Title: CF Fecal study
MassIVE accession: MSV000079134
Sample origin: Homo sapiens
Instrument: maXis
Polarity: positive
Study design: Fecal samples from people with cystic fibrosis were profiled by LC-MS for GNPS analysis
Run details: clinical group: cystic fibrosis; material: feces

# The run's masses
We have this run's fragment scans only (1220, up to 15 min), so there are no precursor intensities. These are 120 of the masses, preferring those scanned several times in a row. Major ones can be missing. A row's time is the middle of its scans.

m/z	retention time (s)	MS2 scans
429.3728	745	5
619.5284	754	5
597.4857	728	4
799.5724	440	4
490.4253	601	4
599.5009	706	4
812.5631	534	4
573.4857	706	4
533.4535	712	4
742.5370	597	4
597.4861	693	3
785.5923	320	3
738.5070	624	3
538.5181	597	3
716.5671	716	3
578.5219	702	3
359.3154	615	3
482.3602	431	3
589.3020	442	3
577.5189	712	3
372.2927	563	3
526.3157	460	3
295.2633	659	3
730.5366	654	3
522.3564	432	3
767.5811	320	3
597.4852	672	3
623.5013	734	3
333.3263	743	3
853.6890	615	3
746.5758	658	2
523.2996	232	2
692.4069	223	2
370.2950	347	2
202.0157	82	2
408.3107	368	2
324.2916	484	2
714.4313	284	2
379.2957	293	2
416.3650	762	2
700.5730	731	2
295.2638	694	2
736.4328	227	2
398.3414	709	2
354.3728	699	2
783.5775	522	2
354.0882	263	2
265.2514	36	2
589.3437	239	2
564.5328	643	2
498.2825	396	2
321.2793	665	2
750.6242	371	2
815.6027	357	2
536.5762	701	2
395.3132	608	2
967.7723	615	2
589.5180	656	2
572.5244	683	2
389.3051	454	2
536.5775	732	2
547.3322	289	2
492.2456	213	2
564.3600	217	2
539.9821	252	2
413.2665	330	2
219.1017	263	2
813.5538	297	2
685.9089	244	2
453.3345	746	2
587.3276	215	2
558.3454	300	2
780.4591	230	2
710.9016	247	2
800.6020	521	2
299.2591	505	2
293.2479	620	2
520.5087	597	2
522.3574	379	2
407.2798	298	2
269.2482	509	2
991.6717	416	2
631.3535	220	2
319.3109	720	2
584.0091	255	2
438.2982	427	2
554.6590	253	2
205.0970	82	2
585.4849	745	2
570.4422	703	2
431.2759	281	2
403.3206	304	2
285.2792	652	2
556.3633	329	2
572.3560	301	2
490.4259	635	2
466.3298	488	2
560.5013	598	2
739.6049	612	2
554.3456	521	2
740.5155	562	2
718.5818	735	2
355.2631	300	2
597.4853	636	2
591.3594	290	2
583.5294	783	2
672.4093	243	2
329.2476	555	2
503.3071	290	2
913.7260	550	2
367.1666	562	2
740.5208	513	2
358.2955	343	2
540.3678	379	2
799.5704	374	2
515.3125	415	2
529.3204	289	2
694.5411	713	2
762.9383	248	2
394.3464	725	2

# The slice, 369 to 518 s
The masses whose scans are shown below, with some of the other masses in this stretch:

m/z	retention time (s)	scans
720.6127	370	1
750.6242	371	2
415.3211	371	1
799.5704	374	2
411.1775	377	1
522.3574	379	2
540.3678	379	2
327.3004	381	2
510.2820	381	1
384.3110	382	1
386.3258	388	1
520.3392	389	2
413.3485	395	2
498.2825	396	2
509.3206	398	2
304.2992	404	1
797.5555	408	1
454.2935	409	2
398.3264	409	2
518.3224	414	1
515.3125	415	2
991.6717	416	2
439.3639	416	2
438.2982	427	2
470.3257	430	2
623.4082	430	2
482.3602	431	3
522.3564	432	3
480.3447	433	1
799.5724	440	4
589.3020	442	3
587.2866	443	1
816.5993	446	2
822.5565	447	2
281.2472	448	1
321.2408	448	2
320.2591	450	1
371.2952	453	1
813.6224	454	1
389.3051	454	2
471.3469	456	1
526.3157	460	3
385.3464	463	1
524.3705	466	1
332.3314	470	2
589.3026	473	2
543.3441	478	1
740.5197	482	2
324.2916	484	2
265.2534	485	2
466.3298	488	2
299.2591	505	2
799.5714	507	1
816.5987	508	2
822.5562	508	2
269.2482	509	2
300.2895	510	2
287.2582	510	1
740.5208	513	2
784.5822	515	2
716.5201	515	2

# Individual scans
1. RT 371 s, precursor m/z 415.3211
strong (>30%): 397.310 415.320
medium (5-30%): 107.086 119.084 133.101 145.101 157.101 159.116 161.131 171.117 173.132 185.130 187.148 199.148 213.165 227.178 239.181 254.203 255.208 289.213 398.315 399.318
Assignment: Level 2: trihydroxycholestanoic acid | C27H46O5 | [M+H-2H2O]+ | C1CC2C3C(O)CC4CC(O)CCC4(C)C3CC(O)C2(C)C1C(C)CCCC(C)C(=O)O.
Annotated peaks: m/z 107.086 C8H11+; m/z 133.101 C10H13+; m/z 145.101 C11H13+; m/z 157.101 C12H13+; m/z 159.116 C12H15+; m/z 171.117 C13H15+; m/z 173.132 C13H17+; m/z 187.148 C14H19+; m/z 199.148 C15H19+; m/z 213.165 C16H21+; m/z 227.178 C17H23+; m/z 239.181 C18H23+; m/z 397.310 C27H41O2+ (H2O lost); m/z 415.320 C27H43O3+ precursor

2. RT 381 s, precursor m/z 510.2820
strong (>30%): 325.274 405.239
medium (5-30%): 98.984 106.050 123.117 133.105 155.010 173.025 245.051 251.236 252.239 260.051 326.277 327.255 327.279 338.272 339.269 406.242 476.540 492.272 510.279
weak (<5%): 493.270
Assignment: Likely the lipid LPS 17:1 (C23H44NO9P, [M+H]+). Confidence 0.73.
Annotated peaks: m/z 98.984 H4O4P+; m/z 106.050 C3H8NO3+; m/z 123.117 C9H15+; m/z 155.010 C3H8O5P+; m/z 251.236 C17H31O+; m/z 260.051 C6H15NO8P+; m/z 325.274 C20H37O3+; m/z 327.255 C19H35O4+; m/z 405.239 C20H38O6P+; m/z 492.272 C23H43NO8P+ (H2O lost); m/z 510.279 C23H45NO9P+ precursor

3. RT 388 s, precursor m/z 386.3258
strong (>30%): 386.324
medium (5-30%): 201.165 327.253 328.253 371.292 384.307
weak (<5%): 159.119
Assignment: Ion formula probably C22H44NO4+.

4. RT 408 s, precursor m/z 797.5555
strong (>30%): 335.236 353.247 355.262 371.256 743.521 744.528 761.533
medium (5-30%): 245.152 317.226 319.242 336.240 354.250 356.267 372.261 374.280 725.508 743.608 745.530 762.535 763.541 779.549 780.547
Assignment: Ion formula probably C48H77O9+. Confidence 0.55.
Annotated peaks: m/z 245.152 C16H21O2+; m/z 317.226 C24H29+; m/z 319.242 C24H31+; m/z 335.236 C24H31O+; m/z 353.247 C24H33O2+; m/z 355.262 C24H35O2+; m/z 371.256 C24H35O3+; m/z 374.280 C24H38O3+•; m/z 743.521 C48H71O6+ (3 H2O lost); m/z 744.528 C48H72O6+•; m/z 761.533 C48H73O7+ (2 H2O lost); m/z 779.549 C48H75O8+ (H2O lost)
Structure candidates for C48H76O9 [M+H]+, most likely first: CC(CCC(=O)OC1CCC2(C)C(C1)CC(O)C1C2CC(O)C2(C)C(C(C)CCC(=O)O)CCC12)C1CCC2C3C(=O)CC4CC(O)CCC4(C)C3CC(O)C12C (in silico), p=0.19; something else, p=0.81

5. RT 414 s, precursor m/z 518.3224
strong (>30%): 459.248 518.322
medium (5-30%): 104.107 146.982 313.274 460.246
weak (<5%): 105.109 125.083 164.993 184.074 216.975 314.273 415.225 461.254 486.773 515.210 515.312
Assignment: Ion formula C24H50NNaO7P+; adduct and structure open. Confidence 1.00. Class: Glycerophospholipids.
Annotated peaks: m/z 104.107 C5H14NO+; m/z 146.982 C2H5NaO4P+; m/z 164.993 C2H7NaO5P+; m/z 313.274 C19H37O3+; m/z 459.248 C21H41NaO7P+ (C3H9N lost); m/z 460.246 C20H40NNaO7P+ (C4H10 lost); m/z 518.322 C24H50NNaO7P+ precursor

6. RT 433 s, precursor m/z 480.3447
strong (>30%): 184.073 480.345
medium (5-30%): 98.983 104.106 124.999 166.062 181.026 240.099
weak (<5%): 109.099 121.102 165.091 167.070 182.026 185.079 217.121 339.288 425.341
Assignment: C24H51NO6P+; most likely C24H50NO6P as [M+H]+. No structure assigned. Confidence 0.96.
Annotated peaks: m/z 98.983 H4O4P+; m/z 104.106 C5H14NO+; m/z 121.102 C9H13+; m/z 124.999 C2H6O4P+; m/z 165.091 C10H13O2+; m/z 166.062 C5H13NO3P+; m/z 167.070 C9H11O3+; m/z 181.026 C5H10O5P+; m/z 184.073 C5H15NO4P+; m/z 240.099 C8H19NO5P+; m/z 339.288 C21H39O3+; m/z 425.341 C22H50O5P+ (C2HNO lost); m/z 480.345 C24H51NO6P+ precursor

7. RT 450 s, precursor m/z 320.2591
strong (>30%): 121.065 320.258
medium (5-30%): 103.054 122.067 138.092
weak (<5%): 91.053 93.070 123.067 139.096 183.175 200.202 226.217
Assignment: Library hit: CCCCCCCCCCCC(=O)NCCc1ccc(O)cc1; C20H33NO2; [M+H]+. Branching and double-bond position are not determined by this spectrum.
Annotated peaks: m/z 93.070 C7H9+; m/z 103.054 C8H7+; m/z 121.065 C8H9O+; m/z 138.092 C8H12NO+; m/z 183.175 C12H23O+; m/z 320.258 C20H34NO2+ precursor

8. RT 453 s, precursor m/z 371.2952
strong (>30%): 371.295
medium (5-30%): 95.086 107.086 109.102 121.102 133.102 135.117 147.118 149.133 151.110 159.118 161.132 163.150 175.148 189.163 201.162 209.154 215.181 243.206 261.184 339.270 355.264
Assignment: Ion formula C25H39O2+; adduct and structure open. Confidence 1.00.
Annotated peaks: m/z 95.086 C7H11+; m/z 107.086 C8H11+; m/z 109.102 C8H13+; m/z 121.102 C9H13+; m/z 133.102 C10H13+; m/z 135.117 C10H15+; m/z 149.133 C11H17+; m/z 161.132 C12H17+; m/z 175.148 C13H19+; m/z 189.163 C14H21+; m/z 209.154 C13H21O2+; m/z 261.184 C17H25O2+; m/z 339.270 C24H35O+ (CH4O lost); m/z 355.264 C24H35O2+ (CH4 lost); m/z 371.295 C25H39O2+ precursor

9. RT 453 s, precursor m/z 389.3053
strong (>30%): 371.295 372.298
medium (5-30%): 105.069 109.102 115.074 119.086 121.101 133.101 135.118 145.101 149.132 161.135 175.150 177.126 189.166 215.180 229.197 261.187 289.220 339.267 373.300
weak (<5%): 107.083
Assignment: Ion formula C25H41O3+; adduct and structure open. Confidence 1.00. Class: Steroids and steroid derivatives.
Annotated peaks: m/z 105.069 C8H9+; m/z 109.102 C8H13+; m/z 115.074 C6H11O2+; m/z 119.086 C9H11+; m/z 121.101 C9H13+; m/z 133.101 C10H13+; m/z 135.118 C10H15+; m/z 145.101 C11H13+; m/z 149.132 C11H17+; m/z 177.126 C12H17O+; m/z 215.180 C16H23+; m/z 339.267 C24H35O+; m/z 371.295 C25H39O2+ (H2O lost)
Structure candidates for C25H42O4 [M+H-H2O]+, most likely first: Methyl Deoxycholate, COC(=O)CCC(C)C1CCC2C3CCC4CC(O)CCC4(C)C3CC(O)C12C, p=0.23; COC1CCC2(C)C(CCC3C2CC(O)C2(C)C(C(C)CCC(=O)O)CCC32)C1, p=0.03; something else, p=0.74

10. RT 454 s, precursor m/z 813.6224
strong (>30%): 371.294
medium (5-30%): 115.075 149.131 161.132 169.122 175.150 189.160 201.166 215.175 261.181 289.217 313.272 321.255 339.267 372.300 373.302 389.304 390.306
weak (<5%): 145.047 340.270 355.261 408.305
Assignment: Ion formula C50H85O8+; adduct and structure open. Confidence 1.00.
Annotated peaks: m/z 115.075 C6H11O2+; m/z 161.132 C12H17+; m/z 169.122 C10H17O2+; m/z 289.217 C19H29O2+; m/z 313.272 C19H37O3+; m/z 339.267 C24H35O+; m/z 371.294 C25H39O2+; m/z 389.304 C25H41O3+
Structure candidates for C25H42O4 [2M+H]+, most likely first: COC(=O)CCC(C)C1CCC2C3CC(O)C4CC(O)CCC4(C)C3CCC12C, p=0.21; COC(=O)CCC(C)C1CCC2C3C(O)CC4CC(O)CCC4(C)C3CCC12C, p=0.14; Methyl Deoxycholate, COC(=O)CCC(C)C1CCC2C3CCC4CC(O)CCC4(C)C3CC(O)C12C, p=0.04; COC(=O)CCC(C)C1CCC2C3CCC4CC(O)CCC4(C)C3C(O)CC12C, p=0.04; COC(=O)CCC(C)C1CCC2C3CCC4(O)CC(O)CCC4(C)C3CCC12C, p=0.03; something else, p=0.54

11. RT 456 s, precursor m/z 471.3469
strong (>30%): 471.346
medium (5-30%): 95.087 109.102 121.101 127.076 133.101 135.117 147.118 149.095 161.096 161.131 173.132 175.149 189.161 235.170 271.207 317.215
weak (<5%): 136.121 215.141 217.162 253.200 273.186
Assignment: C30H46O4, [M+H]+: enoxolone or an isomer (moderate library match). CC1(C(=O)O)CCC2(C)CCC3(C)C(=CC(=O)C4C5(C)CCC(O)C(C)(C)C5CCC43C)C2C1 Ambiguous: CC1(C(=O)O)CCC2(C)CCC3(C)C(=C2C1)CC(=O)C1C2(C)CCC(O)C(C)(C)C2CCC13C fits too.
Annotated peaks: m/z 109.102 C8H13+; m/z 121.101 C9H13+; m/z 133.101 C10H13+; m/z 135.117 C10H15+; m/z 149.095 C10H13O+; m/z 173.132 C13H17+; m/z 175.149 C13H19+; m/z 235.170 C15H23O2+; m/z 271.207 C19H27O+; m/z 471.346 C30H47O4+ precursor

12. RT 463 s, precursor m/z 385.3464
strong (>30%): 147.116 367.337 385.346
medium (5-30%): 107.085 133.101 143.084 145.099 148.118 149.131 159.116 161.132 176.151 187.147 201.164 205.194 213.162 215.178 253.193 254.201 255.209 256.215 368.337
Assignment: Ion formula C27H45O+; adduct and structure open. Confidence 0.99.
Annotated peaks: m/z 107.085 C8H11+; m/z 133.101 C10H13+; m/z 143.084 C11H11+; m/z 147.116 C11H15+; m/z 159.116 C12H15+; m/z 161.132 C12H17+; m/z 187.147 C14H19+; m/z 201.164 C15H21+; m/z 205.194 C15H25+; m/z 255.209 C19H27+; m/z 367.337 C27H43+ (H2O lost); m/z 385.346 C27H45O+ precursor

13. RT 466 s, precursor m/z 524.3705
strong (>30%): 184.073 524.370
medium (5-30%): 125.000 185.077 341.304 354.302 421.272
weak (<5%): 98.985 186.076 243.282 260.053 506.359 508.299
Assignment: Ion formula C26H55NO7P+; adduct and structure open. Confidence 1.00.
Annotated peaks: m/z 125.000 C2H6O4P+; m/z 184.073 C5H15NO4P+; m/z 341.304 C21H41O3+; m/z 354.302 C21H40NO3+; m/z 421.272 C21H42O6P+; m/z 506.359 C26H53NO6P+ (H2O lost); m/z 524.370 C26H55NO7P+ precursor

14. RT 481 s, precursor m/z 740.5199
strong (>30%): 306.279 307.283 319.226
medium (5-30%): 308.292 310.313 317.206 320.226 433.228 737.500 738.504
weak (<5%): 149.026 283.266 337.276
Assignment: [M+H]+ of C41H74NO8P; a weak lead is LNAPE 18:2/N-18:2, CCCCCC=CCC=CCCCCCCCC(=O)NCCOP(=O)(O)OCC(O)COC(=O)CCCCCCCC=CCC=CCCCCC or something close to it. Confidence 0.67.
Annotated peaks: m/z 306.279 C20H36NO+; m/z 319.226 C20H31O3+

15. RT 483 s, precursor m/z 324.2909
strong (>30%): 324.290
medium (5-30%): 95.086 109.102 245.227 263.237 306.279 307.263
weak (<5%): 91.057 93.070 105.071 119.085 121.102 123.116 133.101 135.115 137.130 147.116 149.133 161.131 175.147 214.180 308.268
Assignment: Ion formula C20H38NO2+; adduct and structure open. Confidence 1.00.
Annotated peaks: m/z 93.070 C7H9+; m/z 95.086 C7H11+; m/z 105.071 C8H9+; m/z 109.102 C8H13+; m/z 119.085 C9H11+; m/z 121.102 C9H13+; m/z 123.116 C9H15+; m/z 133.101 C10H13+; m/z 147.116 C11H15+; m/z 149.133 C11H17+; m/z 161.131 C12H17+; m/z 175.147 C13H19+; m/z 214.180 C12H24NO2+; m/z 245.227 C18H29+; m/z 263.237 C18H31O+ (C2H7NO lost); m/z 306.279 C20H36NO+ (H2O lost); m/z 307.263 C20H35O2+ (NH3 lost); m/z 324.290 C20H38NO2+ precursor

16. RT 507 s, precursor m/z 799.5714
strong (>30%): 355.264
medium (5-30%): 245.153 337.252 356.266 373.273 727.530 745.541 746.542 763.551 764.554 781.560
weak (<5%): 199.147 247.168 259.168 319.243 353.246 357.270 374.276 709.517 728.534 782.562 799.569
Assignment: [M+H]+ of C48H78O9; a weak lead is CC(CCC(=O)OC1CCC2(C)C(C1)CC(O)C1C2CC(O)C2(C)C(C(C)CCC(=O)O)CCC12)C1CCC2C3C(O)CC4CC(O)CCC4(C)C3CC(O)C12C or something close to it. Confidence 0.52.
Annotated peaks: m/z 245.153 C16H21O2+; m/z 337.252 C24H33O+; m/z 355.264 C24H35O2+; m/z 373.273 C24H37O3+; m/z 727.530 C48H71O5+; m/z 745.541 C48H73O6+ (3 H2O lost); m/z 763.551 C48H75O7+ (2 H2O lost); m/z 781.560 C48H77O8+ (H2O lost); m/z 799.569 C48H79O9+ precursor
Structure candidates for C48H78O9 [M+H]+, most likely first: CC(CCC(=O)OC1CCC2(C)C(C1)CC(O)C1C2CC(O)C2(C)C(C(C)CCC(=O)O)CCC12)C1CCC2C3C(O)CC4CC(O)CCC4(C)C3CC(O)C12C, p=0.35; CC(CCC(=O)OC(=O)CCC(C)C1CCC2C3C(O)CC4CC(O)CCC4(C)C3CC(O)C12C)C1CCC2C3C(O)CC4CC(O)CCC4(C)C3CC(O)C12C, p=0.07; something else, p=0.58

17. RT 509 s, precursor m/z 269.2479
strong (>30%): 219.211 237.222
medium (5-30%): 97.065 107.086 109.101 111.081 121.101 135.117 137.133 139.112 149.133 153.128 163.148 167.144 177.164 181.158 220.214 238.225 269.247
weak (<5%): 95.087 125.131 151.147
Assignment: Ion formula C17H33O2+; adduct and structure open. Confidence 1.00. Class: Fatty Acyls.
Annotated peaks: m/z 95.087 C7H11+; m/z 97.065 C6H9O+; m/z 107.086 C8H11+; m/z 109.101 C8H13+; m/z 111.081 C7H11O+; m/z 121.101 C9H13+; m/z 125.131 C9H17+; m/z 135.117 C10H15+; m/z 137.133 C10H17+; m/z 139.112 C9H15O+; m/z 153.128 C10H17O+; m/z 167.144 C11H19O+; m/z 181.158 C12H21O+ (C5H12O lost); m/z 219.211 C16H27+; m/z 237.222 C16H29O+ (CH4O lost); m/z 269.247 C17H33O2+ precursor

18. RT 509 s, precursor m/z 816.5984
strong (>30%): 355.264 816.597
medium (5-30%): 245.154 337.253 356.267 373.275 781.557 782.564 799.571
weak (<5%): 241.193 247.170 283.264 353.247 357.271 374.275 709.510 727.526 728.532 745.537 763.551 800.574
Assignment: Appears at about the same time as scan 16, and together they fit one molecule, C48H78O9, as [M+H]+ there and [M+NH4]+ here. So this ion is probably C48H82NO9+.
Annotated peaks: m/z 245.154 C16H21O2+; m/z 283.264 C18H35O2+; m/z 337.253 C24H33O+; m/z 355.264 C24H35O2+; m/z 373.275 C24H37O3+; m/z 745.537 C48H73O6+; m/z 781.557 C48H77O8+ (H2O + NH3 lost); m/z 799.571 C48H79O9+ (NH3 lost); m/z 816.597 C48H82NO9+ precursor
Structure candidates for C48H78O9 [M+NH4]+, most likely first: CC(CCC(=O)OC1CCC2(C)C(C1)CC(O)C1C2CC(O)C2(C)C(C(C)CCC(=O)O)CCC12)C1CCC2C3C(O)CC4CC(O)CCC4(C)C3CC(O)C12C, p=0.38; CC(CCC(=O)OC(=O)CCC(C)C1CCC2C3C(O)CC4CC(O)CCC4(C)C3CC(O)C12C)C1CCC2C3C(O)CC4CC(O)CCC4(C)C3CC(O)C12C, p=0.09; CC(CCC(=O)O)C1CCC2C3C(O)CC4CCCC(C5CC(O)CC6CC(O)C7C8CCC(C(C)CCC(=O)O)C8(C)C(O)CC7C65C)C4(C)C3CC(O)C12C, p=0.06; something else, p=0.47

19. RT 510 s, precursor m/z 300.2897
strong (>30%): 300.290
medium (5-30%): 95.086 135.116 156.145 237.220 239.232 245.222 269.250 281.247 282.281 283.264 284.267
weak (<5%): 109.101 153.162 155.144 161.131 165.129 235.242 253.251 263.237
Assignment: [M+H]+ of C18H37NO2; a weak lead is Palmitoylethanolamide, CCCCCCCCCCCCCCCC(=O)NCCO or something close to it. Confidence 0.58.
Annotated peaks: m/z 95.086 C7H11+; m/z 109.101 C8H13+; m/z 135.116 C10H15+; m/z 155.144 C10H19O+; m/z 161.131 C12H17+; m/z 235.242 C17H31+; m/z 237.220 C16H29O+; m/z 282.281 C18H36NO+ (H2O lost); m/z 283.264 C18H35O2+ (NH3 lost); m/z 300.290 C18H38NO2+ precursor
Structure candidates for C18H37NO2 [M+H]+, most likely first: Palmitoylethanolamide, CCCCCCCCCCCCCCCC(=O)NCCO, p=0.23; N-(3-hydroxypropyl)pentadecanamide, CCCCCCCCCCCCCCC(=O)NCCCO, p=0.03; something else, p=0.74

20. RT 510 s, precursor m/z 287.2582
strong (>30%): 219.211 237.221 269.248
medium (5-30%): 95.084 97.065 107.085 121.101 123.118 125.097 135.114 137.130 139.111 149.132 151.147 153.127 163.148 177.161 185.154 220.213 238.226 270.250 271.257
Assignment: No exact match. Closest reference: Methyl 12-hydroxyoctadecanoate, CCCCCCC(O)CCCCCCCCCCC(=O)OC ([M+H]+ 315.2894), shifted by -28.0313 (-C2H4). Formula C17H34O3, [M+H]+. The scaffold is a hypothesis.
Annotated peaks: m/z 97.065 C6H9O+; m/z 107.085 C8H11+; m/z 121.101 C9H13+; m/z 125.097 C8H13O+; m/z 139.111 C9H15O+; m/z 149.132 C11H17+; m/z 151.147 C11H19+; m/z 153.127 C10H17O+; m/z 185.154 C11H21O2+; m/z 219.211 C16H27+; m/z 237.221 C16H29O+; m/z 269.248 C17H33O2+ (H2O lost)

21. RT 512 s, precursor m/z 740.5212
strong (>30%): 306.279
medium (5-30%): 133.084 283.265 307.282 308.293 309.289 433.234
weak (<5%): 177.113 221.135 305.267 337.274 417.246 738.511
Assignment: [M+H]+ of C41H74NO8P; a weak lead is LNAPE 18:2/N-18:2, CCCCCC=CCC=CCCCCCCCC(=O)NCCOP(=O)(O)OCC(O)COC(=O)CCCCCCCC=CCC=CCCCCC or something close to it. Confidence 0.59.
Annotated peaks: m/z 306.279 C20H36NO+; m/z 308.293 C20H38NO+; m/z 337.274 C21H37O3+; m/z 433.234 C21H38O7P+

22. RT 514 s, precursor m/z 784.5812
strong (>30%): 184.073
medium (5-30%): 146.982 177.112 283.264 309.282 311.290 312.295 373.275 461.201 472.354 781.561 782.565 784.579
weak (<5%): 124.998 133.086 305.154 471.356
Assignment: C44H83NO8P+; most likely C44H82NO8P as [M+H]+. No structure assigned. Confidence 0.74.
Annotated peaks: m/z 184.073 C5H15NO4P+; m/z 283.264 C18H35O2+; m/z 305.154 C21H21O2+; m/z 373.275 C24H37O3+; m/z 472.354 C26H51NO4P+; m/z 784.579 C44H83NO8P+ precursor

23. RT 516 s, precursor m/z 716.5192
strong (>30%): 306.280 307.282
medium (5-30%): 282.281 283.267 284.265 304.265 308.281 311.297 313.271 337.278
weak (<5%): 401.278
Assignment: [M+H]+ of C39H74NO8P; a weak lead is LNAPE 16:0/N-18:2, CCCCCC=CCC=CCCCCCCCC(=O)NCCOP(=O)(O)OCC(O)COC(=O)CCCCCCCCCCCCCCC or something close to it. This scan alone may not settle the call. Confidence 0.57.
Annotated peaks: m/z 304.265 C20H34NO+; m/z 306.280 C20H36NO+
Structure candidates for C39H74NO8P [M+H]+, most likely first: LNAPE 16:0/N-18:2, CCCCCC=CCC=CCCCCCCCC(=O)NCCOP(=O)(O)OCC(O)COC(=O)CCCCCCCCCCCCCCC, p=0.29; CCCCCC=CCC=CCCCCCCCC(=O)NCCOP(=O)(O)OCC(COCCCCCCCCCCCCCC)OC(C)=O, p=0.11; CCCCCC=CCC=CCCCCCCCC(=O)NCCOP(=O)(O)OCC(COCCCCCCCCCCC(C)C)OC(=O)CC, p=0.08; something else, p=0.52

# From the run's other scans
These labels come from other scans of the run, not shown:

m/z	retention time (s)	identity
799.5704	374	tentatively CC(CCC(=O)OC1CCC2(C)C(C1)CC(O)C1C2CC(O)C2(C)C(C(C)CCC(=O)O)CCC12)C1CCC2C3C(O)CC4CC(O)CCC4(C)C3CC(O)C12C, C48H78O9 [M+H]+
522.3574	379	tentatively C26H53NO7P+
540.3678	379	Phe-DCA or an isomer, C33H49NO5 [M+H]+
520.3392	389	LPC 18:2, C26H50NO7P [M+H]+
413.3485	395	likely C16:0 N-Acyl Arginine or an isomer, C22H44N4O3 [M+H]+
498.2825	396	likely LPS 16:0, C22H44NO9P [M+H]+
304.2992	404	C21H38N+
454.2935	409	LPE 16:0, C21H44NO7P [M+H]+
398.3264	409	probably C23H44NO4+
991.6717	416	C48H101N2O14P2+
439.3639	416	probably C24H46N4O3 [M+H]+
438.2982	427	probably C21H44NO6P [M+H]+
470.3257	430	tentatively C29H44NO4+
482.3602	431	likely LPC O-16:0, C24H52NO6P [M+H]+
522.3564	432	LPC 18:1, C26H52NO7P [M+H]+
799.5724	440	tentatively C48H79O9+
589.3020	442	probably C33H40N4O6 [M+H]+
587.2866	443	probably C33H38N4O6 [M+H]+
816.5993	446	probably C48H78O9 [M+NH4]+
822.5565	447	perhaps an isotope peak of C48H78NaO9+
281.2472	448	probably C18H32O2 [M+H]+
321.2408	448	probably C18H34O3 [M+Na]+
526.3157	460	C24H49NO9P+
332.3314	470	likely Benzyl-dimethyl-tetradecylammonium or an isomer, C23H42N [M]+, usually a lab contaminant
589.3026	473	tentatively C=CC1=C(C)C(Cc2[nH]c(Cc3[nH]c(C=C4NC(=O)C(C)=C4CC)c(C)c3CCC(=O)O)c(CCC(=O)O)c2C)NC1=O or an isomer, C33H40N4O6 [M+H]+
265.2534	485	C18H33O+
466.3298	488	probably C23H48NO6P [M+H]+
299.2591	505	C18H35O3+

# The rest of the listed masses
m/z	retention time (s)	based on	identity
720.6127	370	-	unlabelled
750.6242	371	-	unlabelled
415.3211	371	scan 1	putatively trihydroxycholestanoic acid, C27H46O5 [M+H-2H2O]+
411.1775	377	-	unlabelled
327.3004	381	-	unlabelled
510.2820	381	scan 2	likely LPS 17:1, C23H44NO9P [M+H]+
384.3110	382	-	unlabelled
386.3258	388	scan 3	tentatively C22H44NO4+
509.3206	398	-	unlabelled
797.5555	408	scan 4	tentatively C48H77O9+
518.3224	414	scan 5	C24H50NNaO7P+
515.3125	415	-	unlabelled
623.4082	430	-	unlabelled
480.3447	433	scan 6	probably C24H50NO6P [M+H]+
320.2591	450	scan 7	putatively CCCCCCCCCCCC(=O)NCCc1ccc(O)cc1 or an isomer, C20H33NO2 [M+H]+
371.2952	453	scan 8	C25H39O2+
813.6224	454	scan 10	C50H85O8+
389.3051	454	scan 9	C25H41O3+
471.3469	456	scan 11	tentatively enoxolone or an isomer, C30H46O4 [M+H]+
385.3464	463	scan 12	C27H45O+
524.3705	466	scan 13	C26H55NO7P+
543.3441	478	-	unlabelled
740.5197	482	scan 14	tentatively LNAPE 18:2/N-18:2 or an isomer, C41H74NO8P [M+H]+
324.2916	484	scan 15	C20H38NO2+
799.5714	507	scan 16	tentatively CC(CCC(=O)OC1CCC2(C)C(C1)CC(O)C1C2CC(O)C2(C)C(C(C)CCC(=O)O)CCC12)C1CCC2C3C(O)CC4CC(O)CCC4(C)C3CC(O)C12C or an isomer, C48H78O9 [M+H]+
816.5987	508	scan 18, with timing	probably [M+NH4]+ of the molecule that gives 799.5714 (C48H78O9)
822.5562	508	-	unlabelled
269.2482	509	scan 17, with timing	probably [M+H-H2O]+ of the molecule that gives 287.2582 (C17H34O3)
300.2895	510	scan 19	tentatively Palmitoylethanolamide or an isomer, C18H37NO2 [M+H]+
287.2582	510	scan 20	probably C17H34O3 [M+H]+
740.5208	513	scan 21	tentatively LNAPE 18:2/N-18:2 or an isomer, C41H74NO8P [M+H]+
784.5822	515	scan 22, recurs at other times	probably C44H82NO8P [M+H]+ (perhaps background, or a peak's tail)
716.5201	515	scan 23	tentatively LNAPE 16:0/N-18:2 or an isomer, C39H74NO8P [M+H]+

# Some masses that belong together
- At 507 s, 2 masses probably come from one molecule, tentatively CC(CCC(=O)OC1CCC2(C)C(C1)CC(O)C1C2CC(O)C2(C)C(C(C)CCC(=O)O)CCC12)C1CCC2C3C(O)CC4CC(O)CCC4(C)C3CC(O)C12C or an isomer (C48H78O9): 799.5714 [M+H]+ and 816.5987 [M+NH4]+.
- At 510 s, 2 masses probably come from one molecule, C17H34O3: 287.2582 [M+H]+ and 269.2482 [M+H-H2O]+.